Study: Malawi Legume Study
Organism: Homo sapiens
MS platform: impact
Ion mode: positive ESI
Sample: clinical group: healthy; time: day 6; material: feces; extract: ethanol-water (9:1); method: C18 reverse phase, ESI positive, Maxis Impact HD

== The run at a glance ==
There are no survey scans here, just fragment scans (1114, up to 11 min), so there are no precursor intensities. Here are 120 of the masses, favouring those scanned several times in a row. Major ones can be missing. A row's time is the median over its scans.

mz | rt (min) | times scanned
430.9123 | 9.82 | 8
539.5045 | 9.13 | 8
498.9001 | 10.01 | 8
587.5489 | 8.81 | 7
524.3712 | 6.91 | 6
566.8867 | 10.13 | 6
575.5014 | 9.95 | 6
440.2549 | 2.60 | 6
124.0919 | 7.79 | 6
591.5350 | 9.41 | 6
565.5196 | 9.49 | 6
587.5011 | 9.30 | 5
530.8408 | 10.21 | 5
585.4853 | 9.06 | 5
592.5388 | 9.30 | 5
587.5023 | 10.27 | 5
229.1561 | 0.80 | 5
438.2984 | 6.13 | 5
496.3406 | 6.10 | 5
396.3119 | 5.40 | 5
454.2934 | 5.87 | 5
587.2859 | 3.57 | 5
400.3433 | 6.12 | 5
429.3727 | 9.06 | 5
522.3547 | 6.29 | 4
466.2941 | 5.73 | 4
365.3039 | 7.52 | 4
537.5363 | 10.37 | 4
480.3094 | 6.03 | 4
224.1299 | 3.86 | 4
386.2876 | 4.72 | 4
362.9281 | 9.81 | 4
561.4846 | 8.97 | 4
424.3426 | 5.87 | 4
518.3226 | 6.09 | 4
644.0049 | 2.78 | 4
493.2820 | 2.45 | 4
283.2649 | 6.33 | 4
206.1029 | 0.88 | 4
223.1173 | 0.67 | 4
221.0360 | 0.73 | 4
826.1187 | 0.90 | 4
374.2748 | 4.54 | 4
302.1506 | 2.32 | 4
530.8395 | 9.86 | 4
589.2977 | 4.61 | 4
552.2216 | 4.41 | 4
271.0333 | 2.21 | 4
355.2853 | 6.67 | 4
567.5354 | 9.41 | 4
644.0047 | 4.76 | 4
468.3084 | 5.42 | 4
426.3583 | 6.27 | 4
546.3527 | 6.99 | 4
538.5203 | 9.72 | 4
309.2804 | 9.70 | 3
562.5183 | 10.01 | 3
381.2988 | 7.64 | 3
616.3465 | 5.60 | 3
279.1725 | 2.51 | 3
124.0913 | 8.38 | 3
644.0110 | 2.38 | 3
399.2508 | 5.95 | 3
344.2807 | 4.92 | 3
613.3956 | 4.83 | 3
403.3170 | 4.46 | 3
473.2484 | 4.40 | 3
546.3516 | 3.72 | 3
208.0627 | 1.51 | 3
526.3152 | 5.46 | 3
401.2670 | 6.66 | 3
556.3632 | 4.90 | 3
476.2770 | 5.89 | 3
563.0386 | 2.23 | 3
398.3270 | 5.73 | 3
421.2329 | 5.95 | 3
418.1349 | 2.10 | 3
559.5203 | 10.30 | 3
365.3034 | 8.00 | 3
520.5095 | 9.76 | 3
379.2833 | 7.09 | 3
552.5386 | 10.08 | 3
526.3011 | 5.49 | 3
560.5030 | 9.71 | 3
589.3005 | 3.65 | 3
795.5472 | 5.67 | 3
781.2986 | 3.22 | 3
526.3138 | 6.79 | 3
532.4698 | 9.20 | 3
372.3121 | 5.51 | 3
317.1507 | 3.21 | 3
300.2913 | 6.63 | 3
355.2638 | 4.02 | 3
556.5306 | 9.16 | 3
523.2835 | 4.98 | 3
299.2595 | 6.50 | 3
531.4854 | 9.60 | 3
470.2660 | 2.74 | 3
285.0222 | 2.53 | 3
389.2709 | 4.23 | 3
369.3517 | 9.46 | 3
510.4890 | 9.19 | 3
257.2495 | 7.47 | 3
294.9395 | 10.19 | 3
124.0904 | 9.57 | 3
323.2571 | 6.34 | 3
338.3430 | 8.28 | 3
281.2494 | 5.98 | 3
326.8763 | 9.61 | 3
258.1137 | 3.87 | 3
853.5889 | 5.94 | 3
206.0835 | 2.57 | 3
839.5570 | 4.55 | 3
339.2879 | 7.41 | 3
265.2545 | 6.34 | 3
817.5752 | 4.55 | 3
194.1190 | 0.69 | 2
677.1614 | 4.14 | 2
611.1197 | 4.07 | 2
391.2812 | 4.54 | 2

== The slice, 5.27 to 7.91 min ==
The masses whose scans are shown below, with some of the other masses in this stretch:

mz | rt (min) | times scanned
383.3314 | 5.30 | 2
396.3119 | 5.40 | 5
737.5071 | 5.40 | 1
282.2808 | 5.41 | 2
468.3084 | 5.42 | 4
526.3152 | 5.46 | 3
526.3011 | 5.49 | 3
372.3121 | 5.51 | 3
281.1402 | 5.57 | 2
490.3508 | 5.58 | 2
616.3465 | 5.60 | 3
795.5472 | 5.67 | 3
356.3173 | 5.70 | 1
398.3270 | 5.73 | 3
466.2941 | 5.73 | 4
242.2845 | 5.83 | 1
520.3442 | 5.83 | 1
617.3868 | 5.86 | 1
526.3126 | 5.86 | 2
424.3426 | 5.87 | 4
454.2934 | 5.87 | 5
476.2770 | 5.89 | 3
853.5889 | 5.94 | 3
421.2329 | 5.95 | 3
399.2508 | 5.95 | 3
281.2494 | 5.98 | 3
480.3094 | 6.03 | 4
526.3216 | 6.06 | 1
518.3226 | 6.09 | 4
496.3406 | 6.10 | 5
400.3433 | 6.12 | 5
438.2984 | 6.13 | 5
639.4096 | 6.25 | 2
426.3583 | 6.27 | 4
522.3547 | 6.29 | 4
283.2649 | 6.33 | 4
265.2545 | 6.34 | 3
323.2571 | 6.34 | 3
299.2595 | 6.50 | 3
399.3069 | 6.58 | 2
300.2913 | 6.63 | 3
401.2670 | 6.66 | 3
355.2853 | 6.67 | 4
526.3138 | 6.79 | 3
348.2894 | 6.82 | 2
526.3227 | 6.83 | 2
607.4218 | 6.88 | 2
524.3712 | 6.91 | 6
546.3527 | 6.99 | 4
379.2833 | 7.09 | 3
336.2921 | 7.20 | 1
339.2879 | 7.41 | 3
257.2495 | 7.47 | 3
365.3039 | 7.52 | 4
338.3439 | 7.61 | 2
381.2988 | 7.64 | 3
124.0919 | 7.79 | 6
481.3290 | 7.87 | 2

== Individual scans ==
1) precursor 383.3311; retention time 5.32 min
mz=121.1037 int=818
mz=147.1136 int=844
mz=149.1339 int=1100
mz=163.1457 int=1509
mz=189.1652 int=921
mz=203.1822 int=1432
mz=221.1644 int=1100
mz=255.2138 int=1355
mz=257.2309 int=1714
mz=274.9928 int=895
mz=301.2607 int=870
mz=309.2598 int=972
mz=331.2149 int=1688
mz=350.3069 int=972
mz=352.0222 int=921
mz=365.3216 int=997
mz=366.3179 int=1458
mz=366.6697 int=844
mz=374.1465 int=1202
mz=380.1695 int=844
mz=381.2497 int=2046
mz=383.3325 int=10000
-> Composition C27H43O+; not identified further. This scan alone may not settle the call.

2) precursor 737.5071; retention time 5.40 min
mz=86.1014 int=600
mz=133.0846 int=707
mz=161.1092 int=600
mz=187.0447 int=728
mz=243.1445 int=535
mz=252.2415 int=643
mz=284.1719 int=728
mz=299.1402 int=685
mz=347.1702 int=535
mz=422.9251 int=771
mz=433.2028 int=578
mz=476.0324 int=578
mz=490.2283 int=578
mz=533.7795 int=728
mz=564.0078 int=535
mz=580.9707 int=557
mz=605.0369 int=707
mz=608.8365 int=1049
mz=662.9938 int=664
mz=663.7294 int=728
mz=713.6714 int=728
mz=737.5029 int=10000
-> Tentative composition C36H74NaO13+. This ion alone may not settle the call.

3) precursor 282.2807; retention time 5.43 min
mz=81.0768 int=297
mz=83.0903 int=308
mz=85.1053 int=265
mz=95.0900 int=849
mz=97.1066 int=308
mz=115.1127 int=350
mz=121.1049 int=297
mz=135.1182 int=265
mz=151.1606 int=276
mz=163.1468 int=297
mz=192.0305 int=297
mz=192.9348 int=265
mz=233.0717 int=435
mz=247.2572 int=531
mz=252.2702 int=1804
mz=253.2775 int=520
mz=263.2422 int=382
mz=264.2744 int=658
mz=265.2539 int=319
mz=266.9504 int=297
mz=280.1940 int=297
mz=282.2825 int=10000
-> Mass differences fit NH3 to 265.2539, CH2O to 252.2702. Low-mass fragments fit 115.1127 C7H15O+. No confident formula. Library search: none.

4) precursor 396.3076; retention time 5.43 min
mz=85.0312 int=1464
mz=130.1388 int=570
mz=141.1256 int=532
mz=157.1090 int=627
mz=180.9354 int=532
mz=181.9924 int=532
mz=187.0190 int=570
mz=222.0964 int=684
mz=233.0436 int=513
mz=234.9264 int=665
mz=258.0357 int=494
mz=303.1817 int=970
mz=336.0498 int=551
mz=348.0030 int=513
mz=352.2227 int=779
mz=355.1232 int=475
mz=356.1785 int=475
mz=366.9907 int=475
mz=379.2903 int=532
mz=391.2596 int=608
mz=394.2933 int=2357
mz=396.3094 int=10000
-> Tentative composition C23H42NO4+. This scan alone may not settle the call.

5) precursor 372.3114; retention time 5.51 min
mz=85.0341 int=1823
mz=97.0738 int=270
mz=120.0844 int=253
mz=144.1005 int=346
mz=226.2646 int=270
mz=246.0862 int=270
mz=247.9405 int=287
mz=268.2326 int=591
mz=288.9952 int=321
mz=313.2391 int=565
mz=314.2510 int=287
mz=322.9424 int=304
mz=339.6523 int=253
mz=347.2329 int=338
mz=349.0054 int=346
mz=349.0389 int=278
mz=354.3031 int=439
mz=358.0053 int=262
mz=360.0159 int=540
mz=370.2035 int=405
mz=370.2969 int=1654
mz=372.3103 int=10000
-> Tentative composition C21H42NO4+.

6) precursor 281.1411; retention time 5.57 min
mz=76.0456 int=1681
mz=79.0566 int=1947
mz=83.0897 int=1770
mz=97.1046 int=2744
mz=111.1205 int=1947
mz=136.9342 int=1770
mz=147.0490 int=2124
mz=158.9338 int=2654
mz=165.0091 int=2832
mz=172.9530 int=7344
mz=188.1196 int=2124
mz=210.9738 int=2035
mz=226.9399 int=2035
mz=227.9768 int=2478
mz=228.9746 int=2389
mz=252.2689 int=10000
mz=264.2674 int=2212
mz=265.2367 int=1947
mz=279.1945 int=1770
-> Tentative composition C15H21O5+. This scan alone may not settle the call. Much of the strong signal is not assigned to this ion.

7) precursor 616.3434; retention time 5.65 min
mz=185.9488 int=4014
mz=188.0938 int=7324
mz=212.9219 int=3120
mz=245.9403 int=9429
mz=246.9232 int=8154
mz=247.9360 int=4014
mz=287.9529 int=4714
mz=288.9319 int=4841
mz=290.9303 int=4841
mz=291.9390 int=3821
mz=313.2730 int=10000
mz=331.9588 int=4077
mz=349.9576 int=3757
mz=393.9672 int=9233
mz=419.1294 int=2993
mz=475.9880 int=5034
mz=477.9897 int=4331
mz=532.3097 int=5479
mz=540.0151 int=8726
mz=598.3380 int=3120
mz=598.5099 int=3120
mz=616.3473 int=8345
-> Tentative composition C27H55NO12P+. This scan alone may not settle the call. Much of the strong signal is not assigned to this ion.

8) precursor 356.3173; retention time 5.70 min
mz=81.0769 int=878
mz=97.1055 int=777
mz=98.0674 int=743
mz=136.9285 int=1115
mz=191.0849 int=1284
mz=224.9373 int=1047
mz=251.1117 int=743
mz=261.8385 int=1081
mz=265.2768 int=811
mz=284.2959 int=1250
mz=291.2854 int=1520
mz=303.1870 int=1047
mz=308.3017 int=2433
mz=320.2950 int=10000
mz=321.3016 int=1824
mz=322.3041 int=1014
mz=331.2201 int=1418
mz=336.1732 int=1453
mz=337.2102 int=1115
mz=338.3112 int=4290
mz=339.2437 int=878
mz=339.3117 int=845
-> Likely formula C21H41NO3 ([M+H]+, ion C21H42NO3+).

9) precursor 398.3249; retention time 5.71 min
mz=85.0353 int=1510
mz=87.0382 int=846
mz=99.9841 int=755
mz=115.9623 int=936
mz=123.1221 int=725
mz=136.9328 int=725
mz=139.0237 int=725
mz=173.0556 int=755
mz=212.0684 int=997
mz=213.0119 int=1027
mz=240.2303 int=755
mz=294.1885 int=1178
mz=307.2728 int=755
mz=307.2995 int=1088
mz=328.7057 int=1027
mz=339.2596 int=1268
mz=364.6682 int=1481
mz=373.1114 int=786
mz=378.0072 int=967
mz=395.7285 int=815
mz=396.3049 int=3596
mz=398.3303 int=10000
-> Tentative composition C23H44NO4+. This scan alone may not settle the call.

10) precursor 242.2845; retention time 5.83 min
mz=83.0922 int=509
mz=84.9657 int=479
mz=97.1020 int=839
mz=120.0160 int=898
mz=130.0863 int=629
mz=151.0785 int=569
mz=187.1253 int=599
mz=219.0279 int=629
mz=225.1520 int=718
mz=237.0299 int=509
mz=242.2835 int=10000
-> Composition C16H36N+; not identified further.

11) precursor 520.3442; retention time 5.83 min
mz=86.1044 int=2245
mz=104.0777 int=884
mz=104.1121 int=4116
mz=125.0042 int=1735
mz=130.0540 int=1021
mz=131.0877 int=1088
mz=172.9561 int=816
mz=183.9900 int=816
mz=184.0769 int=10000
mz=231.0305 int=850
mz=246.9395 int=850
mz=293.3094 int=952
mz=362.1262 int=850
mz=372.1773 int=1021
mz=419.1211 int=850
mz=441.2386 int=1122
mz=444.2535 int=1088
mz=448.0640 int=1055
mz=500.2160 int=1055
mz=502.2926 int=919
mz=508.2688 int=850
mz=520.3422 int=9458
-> Composition C26H51NO7P+; not identified further. This scan alone may not settle the call.

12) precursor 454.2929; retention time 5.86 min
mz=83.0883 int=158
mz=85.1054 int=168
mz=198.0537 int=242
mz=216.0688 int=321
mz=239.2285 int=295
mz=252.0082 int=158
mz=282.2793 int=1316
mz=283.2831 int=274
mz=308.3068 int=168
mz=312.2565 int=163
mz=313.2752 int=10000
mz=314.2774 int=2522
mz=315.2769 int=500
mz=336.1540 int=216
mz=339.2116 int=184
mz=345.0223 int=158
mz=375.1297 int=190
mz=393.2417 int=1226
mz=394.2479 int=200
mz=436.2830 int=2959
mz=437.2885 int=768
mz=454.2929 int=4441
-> [M+H]+ of LPE 16:0, C21H44NO7P (rule-based lipid annotation). Branching and the place of the chain on the backbone are not determined.
Fragment ions: m/z 282.2793 C18H36NO+; m/z 313.2752 C19H37O3+; m/z 393.2417 C19H38O6P+; m/z 436.2830 C21H43NO6P+; m/z 454.2929 C21H45NO7P+ (precursor)

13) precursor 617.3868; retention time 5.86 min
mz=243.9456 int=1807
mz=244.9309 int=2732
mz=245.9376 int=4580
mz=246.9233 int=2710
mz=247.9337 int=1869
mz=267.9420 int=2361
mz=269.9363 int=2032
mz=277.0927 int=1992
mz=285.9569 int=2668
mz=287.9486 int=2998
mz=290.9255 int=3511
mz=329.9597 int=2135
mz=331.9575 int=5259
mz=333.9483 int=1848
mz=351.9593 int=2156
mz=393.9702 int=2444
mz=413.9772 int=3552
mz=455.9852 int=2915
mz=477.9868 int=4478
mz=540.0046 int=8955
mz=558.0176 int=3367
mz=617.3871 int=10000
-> Tentative composition C30H58NaO11+. The call may need more than this one scan. Much of the strong signal is not assigned to this ion.

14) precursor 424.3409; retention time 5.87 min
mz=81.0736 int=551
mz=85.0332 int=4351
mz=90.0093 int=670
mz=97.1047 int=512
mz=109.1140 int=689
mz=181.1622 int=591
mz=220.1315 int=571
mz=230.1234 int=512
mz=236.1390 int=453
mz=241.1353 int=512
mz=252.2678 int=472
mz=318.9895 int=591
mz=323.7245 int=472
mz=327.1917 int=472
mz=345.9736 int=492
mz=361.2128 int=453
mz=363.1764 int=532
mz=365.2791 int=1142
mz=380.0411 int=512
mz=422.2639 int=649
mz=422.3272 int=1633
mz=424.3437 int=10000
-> Composition C25H46NO4+; not identified further. This scan alone may not settle the call.

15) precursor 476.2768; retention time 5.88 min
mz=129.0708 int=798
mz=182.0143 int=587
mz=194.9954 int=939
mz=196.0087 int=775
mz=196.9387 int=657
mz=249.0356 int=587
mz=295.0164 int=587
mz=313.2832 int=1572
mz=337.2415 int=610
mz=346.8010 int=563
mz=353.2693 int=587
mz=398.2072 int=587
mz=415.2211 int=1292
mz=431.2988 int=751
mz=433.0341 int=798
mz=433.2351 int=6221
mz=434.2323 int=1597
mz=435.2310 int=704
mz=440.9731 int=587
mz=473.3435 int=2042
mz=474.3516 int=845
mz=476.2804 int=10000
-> Elutes with scan 12, and the two masses fit one molecule, C21H44NO7P, as [M+H]+ there and [M+Na]+ here. From this scan alone: Mass differences fit C3H6 to 434.2323. Low-mass fragments fit 129.0708 C10H9+. No confident formula. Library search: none.

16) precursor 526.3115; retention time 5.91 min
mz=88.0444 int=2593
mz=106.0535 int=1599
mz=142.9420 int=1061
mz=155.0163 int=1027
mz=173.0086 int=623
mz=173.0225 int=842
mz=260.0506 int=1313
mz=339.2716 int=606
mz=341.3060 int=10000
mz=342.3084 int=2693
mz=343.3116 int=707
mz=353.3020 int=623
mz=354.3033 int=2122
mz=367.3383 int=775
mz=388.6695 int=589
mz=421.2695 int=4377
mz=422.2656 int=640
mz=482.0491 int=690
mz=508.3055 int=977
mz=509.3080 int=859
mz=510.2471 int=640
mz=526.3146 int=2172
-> Tentatively the lipid LPS 18:0 (C24H48NO9P, [M+H]+). Confidence 0.66.
Fragment ions: m/z 173.0086 C6H5O6+; m/z 341.3060 C21H41O3+; m/z 354.3033 C21H40NO3+; m/z 421.2695 C21H42O6P+; m/z 422.2656 C20H41NO6P+; m/z 508.3055 C24H47NO8P+; m/z 526.3146 C24H49NO9P+ (precursor)

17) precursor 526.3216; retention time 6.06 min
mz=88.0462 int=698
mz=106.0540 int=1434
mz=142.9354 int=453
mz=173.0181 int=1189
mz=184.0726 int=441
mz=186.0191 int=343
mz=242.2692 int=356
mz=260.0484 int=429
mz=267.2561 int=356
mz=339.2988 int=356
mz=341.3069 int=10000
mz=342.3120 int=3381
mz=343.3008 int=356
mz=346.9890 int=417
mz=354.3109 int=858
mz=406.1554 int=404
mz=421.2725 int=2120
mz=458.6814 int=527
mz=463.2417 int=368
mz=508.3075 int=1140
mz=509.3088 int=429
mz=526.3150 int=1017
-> Tentative composition C25H44N5O7+. The call may need more than this one scan. Confidence 0.54.
Fragment ions: m/z 341.3069 C21H41O3+; m/z 354.3109 C20H40N3O2+; m/z 421.2725 C23H37N2O5+

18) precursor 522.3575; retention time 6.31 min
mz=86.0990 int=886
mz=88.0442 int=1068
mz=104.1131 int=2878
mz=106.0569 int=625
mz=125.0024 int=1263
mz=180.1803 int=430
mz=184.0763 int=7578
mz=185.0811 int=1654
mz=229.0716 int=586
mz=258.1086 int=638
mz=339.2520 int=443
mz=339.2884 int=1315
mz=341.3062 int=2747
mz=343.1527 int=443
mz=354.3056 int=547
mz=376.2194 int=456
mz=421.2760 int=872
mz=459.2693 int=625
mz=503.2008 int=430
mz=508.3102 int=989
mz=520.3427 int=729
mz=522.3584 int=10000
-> Composition C26H53NO7P+; not identified further. Confidence 0.97. Class: Glycerophospholipids.
Fragment ions: m/z 184.0763 C12H10NO+; m/z 258.1086 C8H21NO6P+; m/z 339.2520 C20H35O4+; m/z 339.2884 C21H39O3+; m/z 341.3062 C21H41O3+; m/z 522.3584 C26H53NO7P+ (precursor)

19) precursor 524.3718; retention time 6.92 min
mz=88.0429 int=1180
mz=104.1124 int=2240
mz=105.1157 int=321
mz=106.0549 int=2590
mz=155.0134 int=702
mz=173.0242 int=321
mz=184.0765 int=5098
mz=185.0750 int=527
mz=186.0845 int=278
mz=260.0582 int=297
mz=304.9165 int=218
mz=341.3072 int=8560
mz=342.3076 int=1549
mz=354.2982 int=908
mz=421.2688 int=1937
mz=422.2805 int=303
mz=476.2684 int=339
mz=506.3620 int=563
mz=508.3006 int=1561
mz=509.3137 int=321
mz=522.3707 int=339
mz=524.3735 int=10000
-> Composition C26H55NO7P+; not identified further. Confidence 1.00. Class: Glycerophospholipids.
Fragment ions: m/z 184.0765 C12H10NO+; m/z 341.3072 C21H41O3+; m/z 354.2982 C21H40NO3+; m/z 421.2688 C21H42O6P+; m/z 506.3620 C26H53NO6P+; m/z 524.3735 C26H55NO7P+ (precursor)

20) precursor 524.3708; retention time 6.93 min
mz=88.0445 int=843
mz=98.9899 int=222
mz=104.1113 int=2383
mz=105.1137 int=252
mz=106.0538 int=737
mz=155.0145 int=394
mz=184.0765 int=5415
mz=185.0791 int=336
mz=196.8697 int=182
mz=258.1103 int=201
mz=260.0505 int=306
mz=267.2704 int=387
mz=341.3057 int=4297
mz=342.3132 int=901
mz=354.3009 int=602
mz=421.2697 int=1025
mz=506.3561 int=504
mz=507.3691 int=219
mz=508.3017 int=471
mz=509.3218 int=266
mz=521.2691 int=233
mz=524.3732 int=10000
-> Composition C26H55NO7P+; not identified further. Confidence 1.00. Class: Glycerophospholipids.
Fragment ions: m/z 184.0765 C12H10NO+; m/z 267.2704 C18H35O+; m/z 341.3057 C21H41O3+; m/z 354.3009 C21H40NO3+; m/z 421.2697 C21H42O6P+; m/z 524.3732 C26H55NO7P+ (precursor)

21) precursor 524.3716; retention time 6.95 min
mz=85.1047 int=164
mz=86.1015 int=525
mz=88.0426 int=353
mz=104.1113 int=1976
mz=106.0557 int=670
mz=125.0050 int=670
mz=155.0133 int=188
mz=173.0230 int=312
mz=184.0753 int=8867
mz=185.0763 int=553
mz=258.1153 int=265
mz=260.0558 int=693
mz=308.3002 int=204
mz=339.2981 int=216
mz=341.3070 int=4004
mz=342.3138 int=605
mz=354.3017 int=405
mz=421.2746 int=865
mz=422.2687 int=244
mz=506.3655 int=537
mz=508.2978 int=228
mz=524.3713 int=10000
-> Tentative: LPC 18:0 (C26H54NO7P, [M+H]+). The spectrum gives chain length, not branching or attachment site. (lysophosphatidylcholine).
Fragment ions: m/z 184.0753 C12H10NO+; m/z 341.3070 C21H41O3+; m/z 524.3713 C26H55NO7P+ (precursor)

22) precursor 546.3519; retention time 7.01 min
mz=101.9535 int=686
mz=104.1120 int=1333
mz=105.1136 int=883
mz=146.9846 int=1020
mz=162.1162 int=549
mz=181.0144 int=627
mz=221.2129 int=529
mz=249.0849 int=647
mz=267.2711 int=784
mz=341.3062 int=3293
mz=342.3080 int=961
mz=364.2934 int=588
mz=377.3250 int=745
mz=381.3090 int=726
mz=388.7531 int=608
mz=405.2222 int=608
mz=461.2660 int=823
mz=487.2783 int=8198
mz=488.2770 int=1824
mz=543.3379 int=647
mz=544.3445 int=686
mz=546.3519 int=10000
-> Appears at about the same time as scan 21, and the two masses fit one molecule, C26H54NO7P, as [M+H]+ there and [M+Na]+ here. Lipid LPC 18:0 (C26H54NO7P, [M+Na]+); chains and positions are not fixed. Confidence 0.93.
Fragment ions: m/z 146.9846 C4H4O4P+; m/z 341.3062 C21H41O3+; m/z 461.2660 C21H43NaO7P+; m/z 487.2783 C23H45NaO7P+; m/z 488.2770 C22H44NNaO7P+

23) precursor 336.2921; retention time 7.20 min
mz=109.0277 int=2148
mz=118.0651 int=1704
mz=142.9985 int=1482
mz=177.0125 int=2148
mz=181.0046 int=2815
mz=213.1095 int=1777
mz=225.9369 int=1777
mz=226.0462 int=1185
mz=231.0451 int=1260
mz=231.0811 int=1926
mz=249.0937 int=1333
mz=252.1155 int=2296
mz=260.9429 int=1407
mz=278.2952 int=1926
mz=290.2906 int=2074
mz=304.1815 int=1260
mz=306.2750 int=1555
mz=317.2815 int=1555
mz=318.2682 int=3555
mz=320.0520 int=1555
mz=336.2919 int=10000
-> Tentative composition C21H38NO2+. This scan alone may not settle the call. Much of the strong signal is not assigned to this ion.

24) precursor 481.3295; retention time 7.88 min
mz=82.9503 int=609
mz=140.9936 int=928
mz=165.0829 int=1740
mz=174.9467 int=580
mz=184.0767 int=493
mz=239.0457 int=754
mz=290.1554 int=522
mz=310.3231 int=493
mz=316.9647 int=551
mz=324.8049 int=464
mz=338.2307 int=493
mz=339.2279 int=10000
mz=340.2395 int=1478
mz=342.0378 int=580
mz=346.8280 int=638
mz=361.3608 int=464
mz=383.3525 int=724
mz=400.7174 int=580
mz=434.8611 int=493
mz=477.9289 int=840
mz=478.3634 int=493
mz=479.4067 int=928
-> Formula candidates: C24H50O7P+, score 0.22. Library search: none.

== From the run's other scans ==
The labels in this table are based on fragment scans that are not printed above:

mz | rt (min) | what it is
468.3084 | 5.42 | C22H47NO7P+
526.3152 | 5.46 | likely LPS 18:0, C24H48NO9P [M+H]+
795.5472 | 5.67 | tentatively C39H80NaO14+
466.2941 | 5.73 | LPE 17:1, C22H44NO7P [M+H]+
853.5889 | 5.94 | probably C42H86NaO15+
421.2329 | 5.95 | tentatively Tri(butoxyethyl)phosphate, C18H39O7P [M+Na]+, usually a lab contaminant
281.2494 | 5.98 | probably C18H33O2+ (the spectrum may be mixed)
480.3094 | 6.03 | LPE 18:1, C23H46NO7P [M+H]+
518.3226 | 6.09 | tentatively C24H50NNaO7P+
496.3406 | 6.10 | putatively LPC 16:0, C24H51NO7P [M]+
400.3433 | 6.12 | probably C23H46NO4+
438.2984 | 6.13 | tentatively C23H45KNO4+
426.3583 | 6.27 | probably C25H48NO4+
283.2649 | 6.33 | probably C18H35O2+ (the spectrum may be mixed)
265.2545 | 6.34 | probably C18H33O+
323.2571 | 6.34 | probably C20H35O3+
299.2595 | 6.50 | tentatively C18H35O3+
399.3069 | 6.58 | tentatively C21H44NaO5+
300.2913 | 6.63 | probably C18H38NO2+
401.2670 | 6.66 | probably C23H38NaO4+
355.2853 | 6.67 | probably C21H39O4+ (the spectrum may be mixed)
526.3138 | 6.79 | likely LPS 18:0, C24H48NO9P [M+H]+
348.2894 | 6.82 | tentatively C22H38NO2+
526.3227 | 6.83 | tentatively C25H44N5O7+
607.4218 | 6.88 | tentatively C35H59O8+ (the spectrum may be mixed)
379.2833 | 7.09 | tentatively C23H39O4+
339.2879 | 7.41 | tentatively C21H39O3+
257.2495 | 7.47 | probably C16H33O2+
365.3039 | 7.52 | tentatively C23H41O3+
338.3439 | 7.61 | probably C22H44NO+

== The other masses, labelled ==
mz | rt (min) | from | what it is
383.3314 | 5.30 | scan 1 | probably C27H43O+
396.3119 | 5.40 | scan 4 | tentatively C23H42NO4+
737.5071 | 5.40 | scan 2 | tentatively C36H74NaO13+
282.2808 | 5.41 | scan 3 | not assigned
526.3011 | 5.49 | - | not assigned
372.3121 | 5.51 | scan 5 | tentatively C21H42NO4+
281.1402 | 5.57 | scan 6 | tentatively C15H21O5+ (the spectrum may be mixed)
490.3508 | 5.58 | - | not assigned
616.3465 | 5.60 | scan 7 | tentatively C27H55NO12P+ (the spectrum may be mixed)
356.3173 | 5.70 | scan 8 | probably C21H41NO3 [M+H]+
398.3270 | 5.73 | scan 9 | tentatively C23H44NO4+
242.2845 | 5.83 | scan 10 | probably C16H36N+
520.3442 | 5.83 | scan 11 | probably C26H51NO7P+
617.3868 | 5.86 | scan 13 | tentatively C30H58NaO11+ (the spectrum may be mixed)
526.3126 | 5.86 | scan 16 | tentatively LPS 18:0, C24H48NO9P [M+H]+
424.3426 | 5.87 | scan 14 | probably C25H46NO4+
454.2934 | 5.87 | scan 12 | LPE 16:0, C21H44NO7P [M+H]+
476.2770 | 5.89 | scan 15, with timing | probably [M+Na]+ of the molecule that gives 454.2934 (LPE 16:0)
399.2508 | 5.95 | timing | probably [M+H]+ of the molecule that gives 421.2329 (tentatively Tri(butoxyethyl)phosphate), usually a lab contaminant
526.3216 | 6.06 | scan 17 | tentatively C25H44N5O7+
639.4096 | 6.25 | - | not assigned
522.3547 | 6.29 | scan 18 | C26H53NO7P+
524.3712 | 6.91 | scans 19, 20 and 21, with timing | probably [M+H]+ of the molecule that gives 546.3527 (LPC 18:0)
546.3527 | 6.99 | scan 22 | LPC 18:0, C26H54NO7P [M+Na]+
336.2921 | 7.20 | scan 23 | tentatively C21H38NO2+ (the spectrum may be mixed)
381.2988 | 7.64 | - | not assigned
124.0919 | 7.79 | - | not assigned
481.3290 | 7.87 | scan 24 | not assigned

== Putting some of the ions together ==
- At 5.87 min, 2 masses probably come from one molecule, LPE 16:0 (C21H44NO7P): 454.2934 [M+H]+ and 476.2770 [M+Na]+.
- At 5.95 min, 2 masses probably come from one molecule, tentatively Tri(butoxyethyl)phosphate (C18H39O7P), usually a lab contaminant: 421.2329 [M+Na]+ and 399.2508 [M+H]+.
- At 6.99 min, 2 masses probably come from one molecule, LPC 18:0 (C26H54NO7P): 546.3527 [M+Na]+ and 524.3712 [M+H]+.